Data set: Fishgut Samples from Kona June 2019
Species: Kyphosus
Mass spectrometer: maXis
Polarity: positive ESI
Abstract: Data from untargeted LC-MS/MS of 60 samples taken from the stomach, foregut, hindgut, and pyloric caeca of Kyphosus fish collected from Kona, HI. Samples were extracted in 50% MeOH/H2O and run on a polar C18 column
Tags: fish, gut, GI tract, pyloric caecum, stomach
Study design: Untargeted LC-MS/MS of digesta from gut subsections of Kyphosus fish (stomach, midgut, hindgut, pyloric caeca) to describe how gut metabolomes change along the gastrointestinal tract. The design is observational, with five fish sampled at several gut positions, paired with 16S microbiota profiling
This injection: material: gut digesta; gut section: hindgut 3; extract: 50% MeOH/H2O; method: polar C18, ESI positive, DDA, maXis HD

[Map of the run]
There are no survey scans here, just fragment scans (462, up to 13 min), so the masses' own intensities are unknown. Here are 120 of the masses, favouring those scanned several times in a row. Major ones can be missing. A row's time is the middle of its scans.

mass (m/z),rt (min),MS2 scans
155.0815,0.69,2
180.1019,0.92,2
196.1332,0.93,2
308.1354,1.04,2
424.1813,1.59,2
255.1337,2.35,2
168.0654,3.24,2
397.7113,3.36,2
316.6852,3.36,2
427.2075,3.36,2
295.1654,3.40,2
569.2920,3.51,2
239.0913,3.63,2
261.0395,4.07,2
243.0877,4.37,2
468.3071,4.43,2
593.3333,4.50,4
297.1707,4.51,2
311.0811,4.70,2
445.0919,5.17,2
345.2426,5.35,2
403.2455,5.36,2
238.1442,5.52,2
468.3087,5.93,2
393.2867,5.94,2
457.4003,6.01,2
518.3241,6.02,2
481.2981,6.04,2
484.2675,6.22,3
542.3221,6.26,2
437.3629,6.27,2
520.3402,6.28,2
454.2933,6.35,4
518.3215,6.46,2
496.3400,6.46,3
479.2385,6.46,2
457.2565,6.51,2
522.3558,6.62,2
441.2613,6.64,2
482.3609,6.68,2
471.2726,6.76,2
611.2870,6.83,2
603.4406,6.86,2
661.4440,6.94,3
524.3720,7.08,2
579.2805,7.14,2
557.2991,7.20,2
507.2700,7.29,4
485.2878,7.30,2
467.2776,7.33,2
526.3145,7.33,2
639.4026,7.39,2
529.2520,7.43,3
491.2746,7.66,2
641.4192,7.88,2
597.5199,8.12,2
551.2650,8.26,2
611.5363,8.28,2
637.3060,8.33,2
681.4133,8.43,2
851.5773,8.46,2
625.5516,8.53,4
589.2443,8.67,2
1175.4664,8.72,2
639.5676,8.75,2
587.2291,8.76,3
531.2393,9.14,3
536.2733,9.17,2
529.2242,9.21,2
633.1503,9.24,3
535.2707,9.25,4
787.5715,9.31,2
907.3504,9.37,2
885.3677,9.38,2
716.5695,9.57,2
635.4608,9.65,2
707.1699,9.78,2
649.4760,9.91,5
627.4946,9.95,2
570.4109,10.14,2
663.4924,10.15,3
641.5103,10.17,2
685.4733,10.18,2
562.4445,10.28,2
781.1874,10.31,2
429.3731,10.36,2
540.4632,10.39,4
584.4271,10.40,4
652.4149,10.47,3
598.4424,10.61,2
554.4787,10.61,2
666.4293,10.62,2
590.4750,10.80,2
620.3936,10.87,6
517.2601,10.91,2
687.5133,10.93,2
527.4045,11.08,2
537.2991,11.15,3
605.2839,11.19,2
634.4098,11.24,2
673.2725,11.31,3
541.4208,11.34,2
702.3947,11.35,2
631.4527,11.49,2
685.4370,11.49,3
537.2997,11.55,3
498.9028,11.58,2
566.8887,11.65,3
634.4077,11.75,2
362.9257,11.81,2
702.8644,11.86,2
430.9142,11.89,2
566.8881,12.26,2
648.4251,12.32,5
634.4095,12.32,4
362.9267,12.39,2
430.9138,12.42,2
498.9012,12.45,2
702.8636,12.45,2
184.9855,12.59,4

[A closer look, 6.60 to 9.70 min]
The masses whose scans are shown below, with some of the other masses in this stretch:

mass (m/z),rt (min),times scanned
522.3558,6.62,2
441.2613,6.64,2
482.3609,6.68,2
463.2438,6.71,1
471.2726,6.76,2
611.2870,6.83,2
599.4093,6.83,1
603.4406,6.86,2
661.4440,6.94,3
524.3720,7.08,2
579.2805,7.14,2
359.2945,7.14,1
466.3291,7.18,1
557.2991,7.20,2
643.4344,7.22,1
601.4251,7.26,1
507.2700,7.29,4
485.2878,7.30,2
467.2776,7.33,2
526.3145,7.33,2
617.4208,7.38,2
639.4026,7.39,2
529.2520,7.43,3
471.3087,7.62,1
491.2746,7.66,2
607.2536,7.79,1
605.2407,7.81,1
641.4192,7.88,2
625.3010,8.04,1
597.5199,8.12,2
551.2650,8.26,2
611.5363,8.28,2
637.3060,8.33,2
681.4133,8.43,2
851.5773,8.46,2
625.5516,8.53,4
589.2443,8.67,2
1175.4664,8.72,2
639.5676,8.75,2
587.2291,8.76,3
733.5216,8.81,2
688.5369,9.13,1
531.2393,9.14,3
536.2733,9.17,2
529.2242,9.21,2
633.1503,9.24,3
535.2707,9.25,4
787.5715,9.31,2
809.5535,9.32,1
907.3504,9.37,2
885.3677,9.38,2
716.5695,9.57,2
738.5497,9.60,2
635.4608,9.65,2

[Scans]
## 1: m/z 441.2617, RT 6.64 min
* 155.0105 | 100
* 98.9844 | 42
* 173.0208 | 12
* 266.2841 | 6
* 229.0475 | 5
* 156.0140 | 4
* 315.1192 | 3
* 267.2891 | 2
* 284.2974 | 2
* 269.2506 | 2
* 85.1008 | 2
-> A weak lead: LPG O-14:1, C20H41O8P, [M+H]+.
Annotated peaks:
  98.9844 H4O4P+
  155.0105 C3H8O5P+
  173.0208 C3H10O6P+
  229.0475 C6H14O7P+

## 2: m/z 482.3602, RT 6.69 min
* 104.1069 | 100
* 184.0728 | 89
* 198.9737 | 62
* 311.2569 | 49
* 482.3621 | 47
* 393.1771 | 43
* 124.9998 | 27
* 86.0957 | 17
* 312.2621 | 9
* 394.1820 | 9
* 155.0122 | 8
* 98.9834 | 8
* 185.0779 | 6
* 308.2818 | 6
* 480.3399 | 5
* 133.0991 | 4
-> Likely the lipid LPC O-16:0 (C24H52NO6P, [M+H]+).
Annotated peaks:
  86.0957 C5H12N+
  98.9834 H4O4P+
  104.1069 C5H14NO+
  124.9998 C2H6O4P+
  184.0728 C5H15NO4P+
  482.3621 C24H53NO6P+ (precursor)

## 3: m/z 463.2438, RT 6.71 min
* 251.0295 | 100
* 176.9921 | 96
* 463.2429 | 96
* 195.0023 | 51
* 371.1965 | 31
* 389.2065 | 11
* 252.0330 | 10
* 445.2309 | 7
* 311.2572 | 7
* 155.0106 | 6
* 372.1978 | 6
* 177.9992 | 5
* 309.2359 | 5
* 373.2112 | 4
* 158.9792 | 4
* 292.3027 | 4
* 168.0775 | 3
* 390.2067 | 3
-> Elutes with scan 1, and together they fit one molecule, C20H41O8P, as [M+H]+ there and [M+Na]+ here. A weak lead: LPG O-14:1, C20H41O8P, [M+Na]+.
Annotated peaks:
  176.9921 C3H7NaO5P+
  195.0023 C3H9NaO6P+
  251.0295 C6H13NaO7P+
  311.2572 C19H35O3+
  389.2065 C17H35NaO6P+
  445.2309 C20H39NaO7P+
  463.2429 C20H41NaO8P+ (precursor)

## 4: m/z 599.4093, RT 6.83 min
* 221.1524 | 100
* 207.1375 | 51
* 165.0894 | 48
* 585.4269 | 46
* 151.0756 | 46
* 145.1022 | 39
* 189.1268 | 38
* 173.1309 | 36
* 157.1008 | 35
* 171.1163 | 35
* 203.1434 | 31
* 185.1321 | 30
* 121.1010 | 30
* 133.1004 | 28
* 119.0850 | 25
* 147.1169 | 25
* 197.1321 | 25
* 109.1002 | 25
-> Best ion formula, uncertain: C40H55O4+.
Annotated peaks:
  109.1002 C8H13+
  119.0850 C9H11+
  121.1010 C9H13+
  133.1004 C10H13+
  147.1169 C11H15+
  151.0756 C9H11O2+
  157.1008 C12H13+
  171.1163 C13H15+
  185.1321 C14H17+
  189.1268 C13H17O+
  197.1321 C15H17+
  203.1434 C14H19O+
  207.1375 C13H19O2+

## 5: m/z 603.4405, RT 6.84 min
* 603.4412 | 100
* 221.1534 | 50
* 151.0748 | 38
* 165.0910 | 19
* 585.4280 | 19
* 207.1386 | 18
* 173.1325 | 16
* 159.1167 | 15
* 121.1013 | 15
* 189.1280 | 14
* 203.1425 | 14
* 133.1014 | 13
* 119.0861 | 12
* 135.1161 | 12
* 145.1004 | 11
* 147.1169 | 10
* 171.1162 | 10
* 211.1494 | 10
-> Best ion formula, uncertain: C40H59O4+.
Annotated peaks:
  119.0861 C9H11+
  121.1013 C9H13+
  133.1014 C10H13+
  135.1161 C10H15+
  145.1004 C11H13+
  147.1169 C11H15+
  151.0748 C9H11O2+
  159.1167 C12H15+
  165.0910 C10H13O2+
  171.1162 C13H15+
  173.1325 C13H17+
  189.1280 C13H17O+
  203.1425 C14H19O+
  207.1386 C13H19O2+
  221.1534 C14H21O2+
  585.4280 C40H57O3+
  603.4412 C40H59O4+ (precursor)

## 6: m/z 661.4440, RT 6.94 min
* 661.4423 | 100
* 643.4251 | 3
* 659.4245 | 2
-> Best ion formula, uncertain: C40H62NaO6+. A better scan would help confirm this.

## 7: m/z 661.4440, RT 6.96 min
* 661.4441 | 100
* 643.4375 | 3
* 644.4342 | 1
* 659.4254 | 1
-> Best ion formula, uncertain: C40H62NaO6+. A better scan would help confirm this.

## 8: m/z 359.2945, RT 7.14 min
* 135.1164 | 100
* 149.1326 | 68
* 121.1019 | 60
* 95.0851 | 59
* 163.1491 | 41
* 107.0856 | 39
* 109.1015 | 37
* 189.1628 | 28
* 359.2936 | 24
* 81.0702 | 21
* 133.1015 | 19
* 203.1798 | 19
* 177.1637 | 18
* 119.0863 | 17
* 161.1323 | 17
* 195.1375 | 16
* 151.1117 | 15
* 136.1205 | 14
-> Tentatively Lithocholic acid, CC(CCC(=O)O)C1CCC2C3CCC4CC(O)CCC4(C)C3CCC12C (C24H40O3, [M+H-H2O]+).
Structure candidates for C24H40O3 [M+H-H2O]+, most likely first:
  Lithocholic acid, CC(CCC(=O)O)C1CCC2C3CCC4CC(O)CCC4(C)C3CCC12C: 59%
  CC(CCC(=O)O)C1CCC2C3CCC4CCCC(O)C4(C)C3CCC12C: 4%
  7alpha-Hydroxy-5beta-cholan-24-oic Acid, CC(CCC(=O)O)C1CCC2C3C(O)CC4CCCCC4(C)C3CCC12C: 3%
  none of these: 34%
Annotated peaks:
  81.0702 C6H9+
  95.0851 C7H11+
  107.0856 C8H11+
  109.1015 C8H13+
  119.0863 C9H11+
  121.1019 C9H13+
  133.1015 C10H13+
  135.1164 C10H15+
  149.1326 C11H17+
  151.1117 C10H15O+
  161.1323 C12H17+
  177.1637 C13H21+
  189.1628 C14H21+
  195.1375 C12H19O2+
  203.1798 C15H23+
  359.2936 C24H39O2+ (precursor)

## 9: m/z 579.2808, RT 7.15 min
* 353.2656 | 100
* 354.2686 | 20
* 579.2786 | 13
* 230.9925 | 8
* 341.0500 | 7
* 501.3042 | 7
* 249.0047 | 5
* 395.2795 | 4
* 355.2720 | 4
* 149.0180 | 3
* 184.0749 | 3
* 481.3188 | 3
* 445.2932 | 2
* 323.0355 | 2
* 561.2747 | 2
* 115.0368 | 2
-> Likely the lipid SQMG 16:0 (C25H48O11S, [M+Na]+).
Annotated peaks:
  249.0047 C6H10NaO7S+
  341.0500 C9H18NaO10S+
  353.2656 C19H38NaO4+
  395.2795 C23H39O5+
  501.3042 C24H46NaO9+
  579.2786 C25H48NaO11S+ (precursor)

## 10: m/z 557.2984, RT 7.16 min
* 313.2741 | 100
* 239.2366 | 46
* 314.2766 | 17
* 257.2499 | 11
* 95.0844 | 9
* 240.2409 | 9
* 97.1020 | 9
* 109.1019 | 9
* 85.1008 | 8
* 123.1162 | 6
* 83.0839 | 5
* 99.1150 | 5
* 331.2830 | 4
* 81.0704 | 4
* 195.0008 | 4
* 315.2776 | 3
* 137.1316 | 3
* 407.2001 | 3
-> Comes out with scan 9, and the two masses fit one molecule, C25H48O11S, as [M+Na]+ there and [M+H]+ here. A weak lead: SQMG 16:0, C25H48O11S, [M+H]+. This ion alone may not settle the call.
Annotated peaks:
  85.1008 C6H13+
  97.1020 C7H13+
  109.1019 C8H13+
  123.1162 C9H15+
  239.2366 C16H31O+
  313.2741 C19H37O3+
  331.2830 C19H39O4+

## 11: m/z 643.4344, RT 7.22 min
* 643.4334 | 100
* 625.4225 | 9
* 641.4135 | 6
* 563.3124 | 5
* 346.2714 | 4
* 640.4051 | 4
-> The ion is C40H60NaO5+. A better scan would help confirm this.

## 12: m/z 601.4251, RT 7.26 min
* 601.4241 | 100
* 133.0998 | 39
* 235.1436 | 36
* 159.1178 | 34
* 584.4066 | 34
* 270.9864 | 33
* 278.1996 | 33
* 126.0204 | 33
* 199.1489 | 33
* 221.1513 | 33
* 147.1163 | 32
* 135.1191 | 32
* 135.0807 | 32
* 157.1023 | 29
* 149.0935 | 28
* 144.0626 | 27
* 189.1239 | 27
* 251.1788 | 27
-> Best ion formula, uncertain: C40H57O4+.

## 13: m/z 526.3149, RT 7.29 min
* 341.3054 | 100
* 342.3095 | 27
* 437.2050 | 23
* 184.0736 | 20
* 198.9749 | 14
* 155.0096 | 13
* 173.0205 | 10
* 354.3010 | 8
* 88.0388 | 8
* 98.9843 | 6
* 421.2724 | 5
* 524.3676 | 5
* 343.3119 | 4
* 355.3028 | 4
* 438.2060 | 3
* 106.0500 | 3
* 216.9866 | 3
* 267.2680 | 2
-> A weak lead: LPS 18:0, C24H48NO9P, [M+H]+.
Annotated peaks:
  88.0388 C3H6NO2+
  98.9843 H4O4P+
  155.0096 C3H8O5P+
  173.0205 C3H10O6P+
  184.0736 C5H15NO4P+
  341.3054 C21H41O3+
  354.3010 C21H40NO3+
  421.2724 C21H42O6P+

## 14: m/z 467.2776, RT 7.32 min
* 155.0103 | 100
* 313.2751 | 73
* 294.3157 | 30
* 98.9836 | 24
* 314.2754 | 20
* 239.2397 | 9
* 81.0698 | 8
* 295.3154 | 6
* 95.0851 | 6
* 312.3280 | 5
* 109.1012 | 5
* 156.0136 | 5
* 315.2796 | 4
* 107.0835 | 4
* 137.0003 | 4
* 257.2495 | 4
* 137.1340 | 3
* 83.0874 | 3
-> Likely the lipid LPG 16:0 (C22H45O9P, [M+H-H2O]+).
Annotated peaks:
  81.0698 C6H9+
  95.0851 C7H11+
  98.9836 H4O4P+
  109.1012 C8H13+
  155.0103 C3H8O5P+

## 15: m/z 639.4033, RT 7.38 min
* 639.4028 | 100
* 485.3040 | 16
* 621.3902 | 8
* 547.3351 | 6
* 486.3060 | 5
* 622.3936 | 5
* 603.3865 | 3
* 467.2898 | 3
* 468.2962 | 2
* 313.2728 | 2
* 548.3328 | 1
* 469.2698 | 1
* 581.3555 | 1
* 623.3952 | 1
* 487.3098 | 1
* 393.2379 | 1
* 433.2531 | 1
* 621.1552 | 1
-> C40H56NaO5+; most likely C40H56O5 as [M+Na]+. No structure assigned. A better scan would help confirm this.
Structure candidates for C40H56O5 [M+Na]+, most likely first:
  Fucoxanthinol, CC(C=C=C1C(C)(C)CC(O)CC1(C)O)=CC=CC(C)=CC=CC=C(C)C=CC=C(C)C(=O)CC12OC1(C)CC(O)CC2(C)C: 13%
  Allenicmytiloxanthin, CC(C=C=C1C(C)(C)CC(O)CC1(C)O)=CC=CC(C)=CC=CC=C(C)C=CC=C(C)C(O)=CC(=O)C1(C)CC(O)CC1(C)C: 3%
  none of these: 84%
Annotated peaks:
  313.2728 C19H37O3+
  467.2898 C31H40NaO2+
  469.2698 C30H38NaO3+
  621.3902 C40H54NaO4+
  639.4028 C40H56NaO5+ (precursor)

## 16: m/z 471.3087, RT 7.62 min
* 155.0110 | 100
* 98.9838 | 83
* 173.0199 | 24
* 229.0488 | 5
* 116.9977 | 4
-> A weak lead: LPG O-16:0, C22H47O8P, [M+H]+.
Annotated peaks:
  98.9838 H4O4P+
  155.0110 C3H8O5P+
  173.0199 C3H10O6P+

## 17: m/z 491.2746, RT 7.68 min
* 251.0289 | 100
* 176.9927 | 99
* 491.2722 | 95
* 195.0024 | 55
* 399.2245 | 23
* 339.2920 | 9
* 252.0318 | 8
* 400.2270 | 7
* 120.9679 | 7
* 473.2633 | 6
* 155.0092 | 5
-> A weak lead: LPG O-16:1, C22H45O8P, [M+Na]+.
Annotated peaks:
  120.9679 C2H2O4P+
  176.9927 C3H7NaO5P+
  195.0024 C3H9NaO6P+
  251.0289 C6H13NaO7P+
  473.2633 C22H43NaO7P+
  491.2722 C22H45NaO8P+ (precursor)

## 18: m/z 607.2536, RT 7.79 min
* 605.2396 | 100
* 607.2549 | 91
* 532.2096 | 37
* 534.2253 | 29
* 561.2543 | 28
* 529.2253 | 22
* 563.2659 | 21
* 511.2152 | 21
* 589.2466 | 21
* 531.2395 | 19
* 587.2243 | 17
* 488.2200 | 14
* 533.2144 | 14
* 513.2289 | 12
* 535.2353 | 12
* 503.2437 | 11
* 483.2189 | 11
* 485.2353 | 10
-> C35H35N4O6+; most likely C35H34N4O6 as [M+H]+. No structure assigned.

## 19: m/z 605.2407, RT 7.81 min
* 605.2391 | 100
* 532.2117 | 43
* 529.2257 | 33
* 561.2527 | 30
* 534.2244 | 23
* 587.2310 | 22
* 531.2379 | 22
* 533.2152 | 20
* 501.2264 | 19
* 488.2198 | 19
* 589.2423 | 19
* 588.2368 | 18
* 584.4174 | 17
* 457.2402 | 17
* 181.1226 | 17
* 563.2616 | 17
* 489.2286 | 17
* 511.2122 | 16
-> C35H33N4O6+; most likely C35H32N4O6 as [M+H]+. No structure assigned. Likely class: Tetrapyrroles and derivatives.
Structure candidates for C35H32N4O6 [M+H]+, most likely first:
  C=Cc1c(C)c2cc3nc(c4c5[nH]c(cc6nc(cc1[nH]2)C(C)=C6CC)c(C)c5C(=O)C4(O)C(=O)OC)C(C=CC(=O)O)=C3C: 16%
  C=CC1=C(C)C2=CC3=NC(=CC4=NC(=CC5=NC(=CC1=N2)C(C)=C5CCC(=O)O)C(CCC(=O)O)=C4C)C(C)=C3C=CC(=O)O (in silico): 8%
  none of these: 76%
Annotated peaks:
  181.1226 C11H17O2+
  531.2379 C33H31N4O3+
  532.2117 C34H30NO5+
  534.2244 C32H30N4O4+•
  588.2368 C35H32N4O5+•
  605.2391 C35H33N4O6+ (precursor)

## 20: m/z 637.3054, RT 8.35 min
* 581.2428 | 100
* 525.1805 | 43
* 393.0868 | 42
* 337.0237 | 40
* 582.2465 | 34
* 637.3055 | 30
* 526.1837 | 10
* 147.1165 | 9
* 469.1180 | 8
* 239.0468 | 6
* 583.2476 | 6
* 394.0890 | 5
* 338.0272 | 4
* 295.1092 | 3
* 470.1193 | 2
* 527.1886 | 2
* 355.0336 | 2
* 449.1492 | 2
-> Best ion formula, uncertain: C33H51O8P2+.
Structure candidates for C33H50O8P2 [M+H]+, most likely first:
  CC(C)(C)c1ccc(OP2(=O)OCC3(CO2)COP(=O)(Oc2ccc(C(C)(C)C)cc2C(C)(C)C)OC3)c(C(C)(C)C)c1: 47%
  none of these: 53%
Annotated peaks:
  147.1165 C11H15+
  239.0468 C11H12O4P+
  337.0237 C11H15O8P2+
  393.0868 C15H23O8P2+
  469.1180 C21H27O8P2+
  525.1805 C25H35O8P2+
  581.2428 C29H43O8P2+
  637.3055 C33H51O8P2+ (precursor)

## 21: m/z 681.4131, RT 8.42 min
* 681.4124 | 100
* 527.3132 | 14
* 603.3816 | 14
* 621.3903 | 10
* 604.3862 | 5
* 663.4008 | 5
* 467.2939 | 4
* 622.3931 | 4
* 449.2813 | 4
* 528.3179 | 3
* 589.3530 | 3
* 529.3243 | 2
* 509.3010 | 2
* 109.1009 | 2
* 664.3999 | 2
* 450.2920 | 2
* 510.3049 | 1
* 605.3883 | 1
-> [M+Na]+ of C42H58O6, probably Fucoxanthin, CC(=O)OC1CC(C)(C)C(=C=CC(C)=CC=CC(C)=CC=CC=C(C)C=CC=C(C)C(=O)CC23OC2(C)CC(O)CC3(C)C)C(C)(O)C1. Likely class: Prenol lipids.
Structure candidates for C42H58O6 [M+Na]+, most likely first:
  Fucoxanthin, CC(=O)OC1CC(C)(C)C(=C=CC(C)=CC=CC(C)=CC=CC=C(C)C=CC=C(C)C(=O)CC23OC2(C)CC(O)CC3(C)C)C(C)(O)C1: 79%
  CC(=O)OC1CC(C)(C)C2(C=CC(C)=CC=CC(C)=CC=CC=C(C)C=CC=C(C)C(=O)CC34OC3(C)CC(O)CC4(C)C)OC2(C)C1: 3%
  none of these: 18%
Annotated peaks:
  109.1009 C8H13+
  449.2813 C31H38NaO+
  450.2920 C33H38O+•
  467.2939 C33H39O2+
  509.3010 C33H42NaO3+
  589.3530 C37H49O6+
  621.3903 C40H54NaO4+
  663.4008 C42H56NaO5+
  681.4124 C42H58NaO6+ (precursor)

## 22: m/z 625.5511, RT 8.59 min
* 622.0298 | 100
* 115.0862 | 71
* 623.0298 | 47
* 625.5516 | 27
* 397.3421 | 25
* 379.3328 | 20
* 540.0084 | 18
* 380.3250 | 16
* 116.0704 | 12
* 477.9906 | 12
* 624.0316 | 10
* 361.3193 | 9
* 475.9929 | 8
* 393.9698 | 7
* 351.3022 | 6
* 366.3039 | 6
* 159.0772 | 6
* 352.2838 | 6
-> The ion is C37H73N2O5+. Some main peaks are unassigned, so the spectrum may be mixed.

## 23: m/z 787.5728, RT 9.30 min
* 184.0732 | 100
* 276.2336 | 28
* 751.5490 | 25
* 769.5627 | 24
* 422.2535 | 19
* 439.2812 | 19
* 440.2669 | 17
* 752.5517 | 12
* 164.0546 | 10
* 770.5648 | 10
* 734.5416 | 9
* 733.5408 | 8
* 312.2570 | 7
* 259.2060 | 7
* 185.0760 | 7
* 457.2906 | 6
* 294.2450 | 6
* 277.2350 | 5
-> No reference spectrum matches. No formula scored well. Mass differences fit H2O to 769.5627, 2 H2O to 751.5490.

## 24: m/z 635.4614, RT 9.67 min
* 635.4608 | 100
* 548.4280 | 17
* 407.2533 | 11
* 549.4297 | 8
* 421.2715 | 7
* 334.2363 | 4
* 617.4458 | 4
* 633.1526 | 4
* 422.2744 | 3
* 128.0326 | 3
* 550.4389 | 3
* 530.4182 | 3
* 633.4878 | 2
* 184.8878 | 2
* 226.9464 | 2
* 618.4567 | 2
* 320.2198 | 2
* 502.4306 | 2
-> C34H64N2NaO7+; most likely C34H64N2O7 as [M+Na]+. No structure assigned.

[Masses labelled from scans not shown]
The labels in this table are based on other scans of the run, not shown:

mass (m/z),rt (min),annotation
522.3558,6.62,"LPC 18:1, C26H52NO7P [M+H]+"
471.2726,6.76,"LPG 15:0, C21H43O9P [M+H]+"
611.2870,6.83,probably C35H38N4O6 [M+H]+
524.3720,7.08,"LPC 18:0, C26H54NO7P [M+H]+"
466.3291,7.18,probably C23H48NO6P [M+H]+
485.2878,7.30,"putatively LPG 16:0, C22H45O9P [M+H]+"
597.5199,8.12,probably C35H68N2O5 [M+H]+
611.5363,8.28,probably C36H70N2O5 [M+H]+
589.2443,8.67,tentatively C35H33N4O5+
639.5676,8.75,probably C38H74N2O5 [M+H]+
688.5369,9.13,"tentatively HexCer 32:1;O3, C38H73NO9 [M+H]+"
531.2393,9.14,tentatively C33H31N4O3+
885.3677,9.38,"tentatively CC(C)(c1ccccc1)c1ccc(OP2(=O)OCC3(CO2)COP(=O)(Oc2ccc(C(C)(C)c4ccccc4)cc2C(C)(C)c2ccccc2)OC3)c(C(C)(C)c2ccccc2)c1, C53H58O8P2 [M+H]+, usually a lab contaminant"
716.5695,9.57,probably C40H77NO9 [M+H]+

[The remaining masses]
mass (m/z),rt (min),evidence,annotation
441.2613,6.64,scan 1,"tentatively LPG O-14:1, C20H41O8P [M+H]+"
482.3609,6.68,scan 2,"likely LPC O-16:0, C24H52NO6P [M+H]+"
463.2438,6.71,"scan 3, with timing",probably [M+Na]+ of the molecule that gives 441.2613 (tentatively LPG O-14:1)
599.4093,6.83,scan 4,tentatively C40H55O4+
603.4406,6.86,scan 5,tentatively C40H59O4+
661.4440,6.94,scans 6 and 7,tentatively C40H62NaO6+
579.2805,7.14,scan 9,"likely SQMG 16:0, C25H48O11S [M+Na]+"
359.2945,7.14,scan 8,"tentatively Lithocholic acid, C24H40O3 [M+H-H2O]+"
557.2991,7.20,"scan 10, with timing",probably [M+H]+ of the molecule that gives 579.2805 (likely SQMG 16:0)
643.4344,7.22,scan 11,probably C40H60NaO5+
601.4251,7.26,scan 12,tentatively C40H57O4+
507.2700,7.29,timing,probably [M+Na]+ of the molecule that gives 485.2878 (putatively LPG 16:0)
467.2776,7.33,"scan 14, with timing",probably [M+H-H2O]+ of the molecule that gives 485.2878 (putatively LPG 16:0)
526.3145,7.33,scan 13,"tentatively LPS 18:0, C24H48NO9P [M+H]+"
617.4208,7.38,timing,probably [M+H]+ of the molecule that gives 639.4026 (C40H56O5)
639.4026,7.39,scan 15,probably C40H56O5 [M+Na]+
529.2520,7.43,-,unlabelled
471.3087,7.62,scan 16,"tentatively LPG O-16:0, C22H47O8P [M+H]+"
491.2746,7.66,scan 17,"tentatively LPG O-16:1, C22H45O8P [M+Na]+"
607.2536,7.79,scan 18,probably C35H34N4O6 [M+H]+
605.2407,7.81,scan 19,probably C35H32N4O6 [M+H]+
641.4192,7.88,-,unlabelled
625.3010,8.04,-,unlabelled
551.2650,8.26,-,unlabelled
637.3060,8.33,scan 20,tentatively C33H51O8P2+
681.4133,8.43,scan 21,"likely Fucoxanthin, C42H58O6 [M+Na]+"
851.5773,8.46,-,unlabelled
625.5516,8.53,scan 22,probably C37H73N2O5+ (the spectrum may be mixed)
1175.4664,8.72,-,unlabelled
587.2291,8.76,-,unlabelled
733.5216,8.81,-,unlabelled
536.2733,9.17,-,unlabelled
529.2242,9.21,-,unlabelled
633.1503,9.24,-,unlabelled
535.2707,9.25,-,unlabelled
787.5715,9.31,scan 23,unlabelled
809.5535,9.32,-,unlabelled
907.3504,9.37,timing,"probably [M+Na]+ of the molecule that gives 885.3677 (C53H58O8P2), usually a lab contaminant"
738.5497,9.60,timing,probably [M+Na]+ of the molecule that gives 716.5695 (C40H77NO9)
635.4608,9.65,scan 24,probably C34H64N2O7 [M+Na]+

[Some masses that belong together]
- At 6.64 min, 2 masses probably come from one molecule, tentatively LPG O-14:1 (C20H41O8P): 441.2613 [M+H]+ and 463.2438 [M+Na]+.
- At 7.14 min, 2 masses probably come from one molecule, likely SQMG 16:0 (C25H48O11S): 579.2805 [M+Na]+ and 557.2991 [M+H]+.
- At 7.30 min, 3 masses probably come from one molecule, putatively LPG 16:0 (C22H45O9P): 485.2878 [M+H]+, 507.2700 [M+Na]+ and 467.2776 [M+H-H2O]+.
- At 7.39 min, 2 masses probably come from one molecule, C40H56O5: 639.4026 [M+Na]+ and 617.4208 [M+H]+.
- At 9.38 min, 2 masses probably come from one molecule, tentatively CC(C)(c1ccccc1)c1ccc(OP2(=O)OCC3(CO2)COP(=O)(Oc2ccc(C(C)(C)c4ccccc4)cc2C(C)(C)c2ccccc2)OC3)c(C(C)(C)c2ccccc2)c1 (C53H58O8P2), usually a lab contaminant: 885.3677 [M+H]+ and 907.3504 [M+Na]+.
- At 9.57 min, 2 masses probably come from one molecule, C40H77NO9: 716.5695 [M+H]+ and 738.5497 [M+Na]+.